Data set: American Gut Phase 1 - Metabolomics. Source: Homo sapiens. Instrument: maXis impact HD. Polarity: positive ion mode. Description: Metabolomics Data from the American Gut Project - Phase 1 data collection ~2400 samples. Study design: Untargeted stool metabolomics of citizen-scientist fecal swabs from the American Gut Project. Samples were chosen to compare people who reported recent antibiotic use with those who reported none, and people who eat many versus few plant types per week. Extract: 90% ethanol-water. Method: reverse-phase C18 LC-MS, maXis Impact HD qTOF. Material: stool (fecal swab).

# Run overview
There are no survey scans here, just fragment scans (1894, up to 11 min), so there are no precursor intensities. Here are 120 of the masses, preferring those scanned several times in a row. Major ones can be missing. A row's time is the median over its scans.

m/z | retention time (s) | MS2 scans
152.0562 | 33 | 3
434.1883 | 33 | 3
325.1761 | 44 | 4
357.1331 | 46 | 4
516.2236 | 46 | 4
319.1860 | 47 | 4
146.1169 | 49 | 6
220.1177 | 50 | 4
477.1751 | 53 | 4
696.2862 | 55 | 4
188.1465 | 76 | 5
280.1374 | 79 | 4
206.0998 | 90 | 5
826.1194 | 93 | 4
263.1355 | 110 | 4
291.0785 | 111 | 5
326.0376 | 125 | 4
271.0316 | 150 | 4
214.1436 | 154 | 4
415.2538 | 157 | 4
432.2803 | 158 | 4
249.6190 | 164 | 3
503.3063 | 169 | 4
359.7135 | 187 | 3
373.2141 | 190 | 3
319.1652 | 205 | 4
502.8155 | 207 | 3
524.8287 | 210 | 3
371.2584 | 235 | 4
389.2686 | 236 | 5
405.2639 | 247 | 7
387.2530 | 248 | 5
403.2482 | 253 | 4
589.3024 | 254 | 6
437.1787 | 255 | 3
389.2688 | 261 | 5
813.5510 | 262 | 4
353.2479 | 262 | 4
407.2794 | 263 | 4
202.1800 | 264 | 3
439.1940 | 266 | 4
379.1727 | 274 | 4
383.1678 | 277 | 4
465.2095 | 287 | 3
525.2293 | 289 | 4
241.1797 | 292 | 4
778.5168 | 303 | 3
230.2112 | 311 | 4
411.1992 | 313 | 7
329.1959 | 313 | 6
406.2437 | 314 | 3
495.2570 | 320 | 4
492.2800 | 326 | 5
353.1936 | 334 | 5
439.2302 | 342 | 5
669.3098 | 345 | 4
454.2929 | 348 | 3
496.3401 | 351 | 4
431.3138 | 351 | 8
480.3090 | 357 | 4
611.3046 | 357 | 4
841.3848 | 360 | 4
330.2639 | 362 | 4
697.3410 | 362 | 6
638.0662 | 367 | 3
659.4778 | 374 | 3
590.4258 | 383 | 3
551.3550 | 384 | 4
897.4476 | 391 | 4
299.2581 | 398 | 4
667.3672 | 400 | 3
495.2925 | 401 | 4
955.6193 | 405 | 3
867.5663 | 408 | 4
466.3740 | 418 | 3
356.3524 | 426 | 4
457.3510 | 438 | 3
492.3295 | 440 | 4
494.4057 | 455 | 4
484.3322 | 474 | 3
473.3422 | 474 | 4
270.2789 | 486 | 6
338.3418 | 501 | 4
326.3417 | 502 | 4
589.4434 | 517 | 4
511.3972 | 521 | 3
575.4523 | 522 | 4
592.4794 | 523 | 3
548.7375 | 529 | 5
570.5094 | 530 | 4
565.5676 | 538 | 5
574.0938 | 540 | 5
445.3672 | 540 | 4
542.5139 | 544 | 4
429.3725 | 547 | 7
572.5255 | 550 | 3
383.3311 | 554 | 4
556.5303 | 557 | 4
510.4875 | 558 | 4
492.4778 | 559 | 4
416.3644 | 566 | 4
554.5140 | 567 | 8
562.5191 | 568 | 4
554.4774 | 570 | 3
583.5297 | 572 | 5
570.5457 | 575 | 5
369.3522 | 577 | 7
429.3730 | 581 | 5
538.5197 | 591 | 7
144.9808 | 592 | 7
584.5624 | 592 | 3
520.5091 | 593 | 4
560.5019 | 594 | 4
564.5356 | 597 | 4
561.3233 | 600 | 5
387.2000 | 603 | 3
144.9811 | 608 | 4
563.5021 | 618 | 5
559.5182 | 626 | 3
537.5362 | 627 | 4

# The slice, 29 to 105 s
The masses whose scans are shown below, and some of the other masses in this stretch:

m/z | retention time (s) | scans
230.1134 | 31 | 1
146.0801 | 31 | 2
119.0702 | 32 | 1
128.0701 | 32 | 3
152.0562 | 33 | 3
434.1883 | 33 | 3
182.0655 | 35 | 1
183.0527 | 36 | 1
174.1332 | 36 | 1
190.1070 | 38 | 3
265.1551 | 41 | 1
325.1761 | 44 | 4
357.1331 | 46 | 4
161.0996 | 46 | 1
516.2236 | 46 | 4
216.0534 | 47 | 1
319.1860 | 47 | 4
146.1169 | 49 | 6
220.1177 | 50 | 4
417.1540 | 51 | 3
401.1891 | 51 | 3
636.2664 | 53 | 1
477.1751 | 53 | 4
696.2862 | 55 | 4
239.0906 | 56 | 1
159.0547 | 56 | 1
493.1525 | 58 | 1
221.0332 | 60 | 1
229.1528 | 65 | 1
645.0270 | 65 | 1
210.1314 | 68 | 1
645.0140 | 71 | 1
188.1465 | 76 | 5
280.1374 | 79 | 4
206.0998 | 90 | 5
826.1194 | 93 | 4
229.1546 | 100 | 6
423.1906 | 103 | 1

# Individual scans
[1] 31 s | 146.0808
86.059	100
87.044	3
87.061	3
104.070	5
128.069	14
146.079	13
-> C6H12NO3+; most likely C6H11NO3 as [M+H]+. No structure assigned. This scan alone may not settle the call.
Annotated peaks: 146.079 = precursor; 128.069 = C6H10NO2+; 104.070 = C4H10NO2+; 86.059 = C4H8NO+
Structure candidates for C6H11NO3 [M+H]+, most likely first: 4-acetamidobutanoate, CC(=O)NCCCC(=O)O (48%); CC(=O)C=C(O)NCCO (3%); other (49%)

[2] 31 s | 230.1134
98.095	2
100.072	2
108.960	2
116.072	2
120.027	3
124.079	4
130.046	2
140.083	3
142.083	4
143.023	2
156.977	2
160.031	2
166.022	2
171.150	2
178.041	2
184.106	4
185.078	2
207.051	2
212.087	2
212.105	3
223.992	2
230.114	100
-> Tentative composition C9H16N3O4+. This spectrum alone may not be enough to confirm it.

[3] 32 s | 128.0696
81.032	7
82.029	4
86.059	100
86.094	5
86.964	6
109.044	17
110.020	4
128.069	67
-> Appears at about the same time as scan 1, and together they fit one molecule, C6H11NO3, as [M+H]+ there and [M+H-H2O]+ here. From this scan alone: Mass differences fit C2H2O to 86.059. By mass alone: 86.059 C4H8NO+.

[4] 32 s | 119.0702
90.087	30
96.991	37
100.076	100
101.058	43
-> C5H11O3+; most likely C5H10O3 as [M+H]+. No structure assigned.

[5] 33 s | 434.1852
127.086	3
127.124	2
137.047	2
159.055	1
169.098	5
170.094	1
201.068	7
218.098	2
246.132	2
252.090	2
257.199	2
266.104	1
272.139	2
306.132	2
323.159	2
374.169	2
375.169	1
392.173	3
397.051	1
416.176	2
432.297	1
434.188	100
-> Candidate ion formulas, none certain: C21H29N3O5P+, score 0.10. Mass differences fit C2H2O to 392.173. By mass alone: 127.086 C6H11N2O+.

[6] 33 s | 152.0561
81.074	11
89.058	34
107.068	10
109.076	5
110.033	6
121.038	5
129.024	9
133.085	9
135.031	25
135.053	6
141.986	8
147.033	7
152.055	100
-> Ion formula C5H6N5O+; adduct and structure open. This scan alone may not settle the call.

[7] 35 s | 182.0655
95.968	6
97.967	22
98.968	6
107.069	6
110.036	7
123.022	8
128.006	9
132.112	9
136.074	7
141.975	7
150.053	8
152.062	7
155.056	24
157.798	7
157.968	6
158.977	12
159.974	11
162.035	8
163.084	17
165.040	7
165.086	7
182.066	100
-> By mass alone: 165.040 C6H5N4O2+, 107.069 C4H11O3+.

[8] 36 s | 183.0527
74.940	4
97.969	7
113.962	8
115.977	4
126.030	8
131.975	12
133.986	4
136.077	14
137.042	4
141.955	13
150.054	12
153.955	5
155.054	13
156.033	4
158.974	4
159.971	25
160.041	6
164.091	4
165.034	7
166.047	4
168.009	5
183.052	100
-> Reads as inorganic or metal-containing ion. This scan alone may not settle the call.

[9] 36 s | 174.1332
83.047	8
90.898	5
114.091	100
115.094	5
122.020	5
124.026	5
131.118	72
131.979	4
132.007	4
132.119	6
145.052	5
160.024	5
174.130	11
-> By mass alone: 131.118 C6H15N2O+.

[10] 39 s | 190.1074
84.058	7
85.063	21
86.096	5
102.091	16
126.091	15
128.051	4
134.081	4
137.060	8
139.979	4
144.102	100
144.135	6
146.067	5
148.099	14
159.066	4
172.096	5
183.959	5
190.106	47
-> Ion formula C8H16NO4+; adduct and structure open. Likely class: Carboxylic acids and derivatives. This scan alone may not settle the call.
Annotated peaks: 190.106 = precursor; 172.096 = C8H14NO3+; 144.102 = C7H14NO2+; 137.060 = C8H9O2+; 134.081 = C5H12NO3+; 126.091 = C7H12NO+; 102.091 = C5H12NO+; 86.096 = C5H12N+

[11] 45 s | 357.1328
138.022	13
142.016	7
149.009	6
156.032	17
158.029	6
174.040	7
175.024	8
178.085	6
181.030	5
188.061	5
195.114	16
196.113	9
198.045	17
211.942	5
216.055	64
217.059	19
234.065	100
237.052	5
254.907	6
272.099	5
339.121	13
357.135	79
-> Mass differences fit H2O to 339.121.

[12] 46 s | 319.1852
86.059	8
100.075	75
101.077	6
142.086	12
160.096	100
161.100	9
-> Ion formula C14H27N2O6+; adduct and structure open.
Annotated peaks: 160.096 = C7H14NO3+; 142.086 = C7H12NO2+; 100.075 = C5H10NO+; 86.059 = C4H8NO+

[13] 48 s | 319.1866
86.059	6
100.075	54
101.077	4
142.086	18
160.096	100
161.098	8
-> Ion formula C14H27N2O6+; adduct and structure open.
Annotated peaks: 160.096 = C7H14NO3+; 142.086 = C7H12NO2+; 100.075 = C5H10NO+; 86.059 = C4H8NO+

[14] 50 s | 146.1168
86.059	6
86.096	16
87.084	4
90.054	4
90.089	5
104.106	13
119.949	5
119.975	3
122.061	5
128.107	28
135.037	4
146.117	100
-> Ion formula C7H16NO2+; adduct and structure open.
Annotated peaks: 146.117 = precursor; 128.107 = C7H14NO+; 104.106 = C5H14NO+; 90.054 = C3H8NO2+; 86.096 = C5H12N+; 86.059 = C4H8NO+

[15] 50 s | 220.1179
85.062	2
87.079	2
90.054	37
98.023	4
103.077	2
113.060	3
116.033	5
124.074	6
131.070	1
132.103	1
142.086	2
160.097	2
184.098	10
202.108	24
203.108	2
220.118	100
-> C9H17NO5, seen as [M+H]+. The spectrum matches pantothenic acid, CC(C)(CO)C(O)C(=O)NCCC(=O)O (MSI level 2).
Annotated peaks: 220.118 = precursor; 160.097 = C7H14NO3+; 142.086 = C7H12NO2+; 116.033 = C4H6NO3+; 113.060 = C6H9O2+; 98.023 = C4H4NO2+; 90.054 = C3H8NO2+

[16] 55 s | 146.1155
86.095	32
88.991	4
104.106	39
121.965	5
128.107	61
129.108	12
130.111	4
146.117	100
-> Ion formula C7H16NO2+; adduct and structure open.
Annotated peaks: 146.117 = precursor; 128.107 = C7H14NO+; 104.106 = C5H14NO+; 86.095 = C5H12N+

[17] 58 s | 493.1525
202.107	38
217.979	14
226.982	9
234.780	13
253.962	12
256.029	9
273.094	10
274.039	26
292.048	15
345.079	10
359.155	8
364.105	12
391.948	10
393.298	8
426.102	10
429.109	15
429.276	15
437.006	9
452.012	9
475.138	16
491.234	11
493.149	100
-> Not annotated.

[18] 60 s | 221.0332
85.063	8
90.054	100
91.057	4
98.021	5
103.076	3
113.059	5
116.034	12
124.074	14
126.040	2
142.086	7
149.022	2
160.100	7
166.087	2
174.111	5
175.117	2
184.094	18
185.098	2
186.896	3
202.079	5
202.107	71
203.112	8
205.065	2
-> By mass alone: 116.034 C4H6NO3+.

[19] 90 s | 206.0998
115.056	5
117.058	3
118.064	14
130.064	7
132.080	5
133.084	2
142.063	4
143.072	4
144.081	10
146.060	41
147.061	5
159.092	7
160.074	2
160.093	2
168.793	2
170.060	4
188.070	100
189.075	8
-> By mass alone: 144.081 C10H10N+, 130.064 C9H8N+.

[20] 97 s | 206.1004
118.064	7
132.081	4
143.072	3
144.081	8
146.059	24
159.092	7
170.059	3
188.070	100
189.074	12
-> Likely Tryptophan, NC(Cc1c[nH]c2ccccc12)C(=O)O (C11H12N2O2, [M+H]+). Likely class: Indoles and derivatives. The selected precursor is its M+1 isotope peak.

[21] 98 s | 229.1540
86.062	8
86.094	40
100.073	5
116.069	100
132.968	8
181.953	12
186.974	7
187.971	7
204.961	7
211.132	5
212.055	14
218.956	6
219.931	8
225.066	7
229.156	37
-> Ion formula C11H21N2O3+; adduct and structure open. This scan alone may not settle the call.

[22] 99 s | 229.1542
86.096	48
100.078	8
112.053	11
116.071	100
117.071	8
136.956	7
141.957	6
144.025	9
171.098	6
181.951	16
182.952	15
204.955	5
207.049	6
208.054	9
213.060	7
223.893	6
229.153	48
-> Ion formula C11H21N2O3+; adduct and structure open. This scan alone may not settle the call.

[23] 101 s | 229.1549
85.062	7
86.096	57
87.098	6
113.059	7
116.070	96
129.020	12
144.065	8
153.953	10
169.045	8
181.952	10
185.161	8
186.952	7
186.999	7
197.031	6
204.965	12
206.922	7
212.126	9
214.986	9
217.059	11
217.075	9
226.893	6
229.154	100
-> C11H21N2O3+; most likely C11H20N2O3 as [M+H]+. No structure assigned. This scan alone may not settle the call.
Annotated peaks: 229.154 = precursor; 144.065 = C6H10NO3+; 116.070 = C5H10NO2+; 113.059 = C6H9O2+; 86.096 = C5H12N+
Structure candidates for C11H20N2O3 [M+H]+, most likely first: H-Ile-Pro-OH, CCC(C)C(N)C(=O)N1CCCC1C(=O)O (9%); Leucylproline, CC(C)CC(N)C(=O)N1CCCC1C(=O)O (7%); other (84%)

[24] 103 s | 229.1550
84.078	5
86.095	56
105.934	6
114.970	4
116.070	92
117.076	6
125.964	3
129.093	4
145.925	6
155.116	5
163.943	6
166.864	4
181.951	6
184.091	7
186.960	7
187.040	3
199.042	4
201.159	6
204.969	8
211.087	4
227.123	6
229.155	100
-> C11H21N2O3+; most likely C11H20N2O3 as [M+H]+. No structure assigned. Likely class: Carboxylic acids and derivatives. This scan alone may not settle the call.
Annotated peaks: 229.155 = precursor; 201.159 = C10H21N2O2+; 116.070 = C5H10NO2+; 86.095 = C5H12N+
Structure candidates for C11H20N2O3 [M+H]+, most likely first: Leucylproline, CC(C)CC(N)C(=O)N1CCCC1C(=O)O (32%); H-Ile-Pro-OH, CCC(C)C(N)C(=O)N1CCCC1C(=O)O (13%); other (55%)

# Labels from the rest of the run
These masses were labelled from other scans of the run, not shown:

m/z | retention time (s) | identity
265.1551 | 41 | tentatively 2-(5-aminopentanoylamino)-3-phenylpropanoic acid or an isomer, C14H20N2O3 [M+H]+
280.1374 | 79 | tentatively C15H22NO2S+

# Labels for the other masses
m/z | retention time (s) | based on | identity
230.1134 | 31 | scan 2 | tentatively C9H16N3O4+
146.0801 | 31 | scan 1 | probably C6H11NO3 [M+H]+
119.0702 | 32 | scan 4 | probably C5H10O3 [M+H]+
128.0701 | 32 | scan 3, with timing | probably [M+H-H2O]+ of the molecule that gives 146.0801 (C6H11NO3)
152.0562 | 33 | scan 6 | probably C5H6N5O+
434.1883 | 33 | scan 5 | unknown
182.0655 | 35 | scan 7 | unknown
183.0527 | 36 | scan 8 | probably an inorganic or metal-containing ion
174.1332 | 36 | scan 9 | unknown
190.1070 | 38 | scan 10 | probably C8H16NO4+
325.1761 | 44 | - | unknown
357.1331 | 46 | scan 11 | unknown
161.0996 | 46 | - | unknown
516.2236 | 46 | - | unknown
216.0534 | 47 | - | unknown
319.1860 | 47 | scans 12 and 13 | C14H27N2O6+
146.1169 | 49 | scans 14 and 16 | C7H16NO2+
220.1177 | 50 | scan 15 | putatively pantothenic acid, C9H17NO5 [M+H]+
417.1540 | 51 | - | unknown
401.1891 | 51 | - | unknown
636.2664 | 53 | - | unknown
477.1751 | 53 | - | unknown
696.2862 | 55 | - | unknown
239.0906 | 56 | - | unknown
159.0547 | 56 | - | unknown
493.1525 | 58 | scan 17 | unknown
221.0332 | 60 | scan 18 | unknown
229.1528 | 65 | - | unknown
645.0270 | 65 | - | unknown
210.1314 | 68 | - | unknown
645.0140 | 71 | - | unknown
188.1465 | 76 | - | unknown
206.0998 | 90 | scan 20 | perhaps an isotope peak of C11H13N2O2+
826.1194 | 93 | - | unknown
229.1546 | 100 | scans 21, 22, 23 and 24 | probably C11H20N2O3 [M+H]+
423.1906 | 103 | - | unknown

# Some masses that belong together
- At 31 s, 2 masses probably come from one molecule, C6H11NO3: 146.0801 [M+H]+ and 128.0701 [M+H-H2O]+.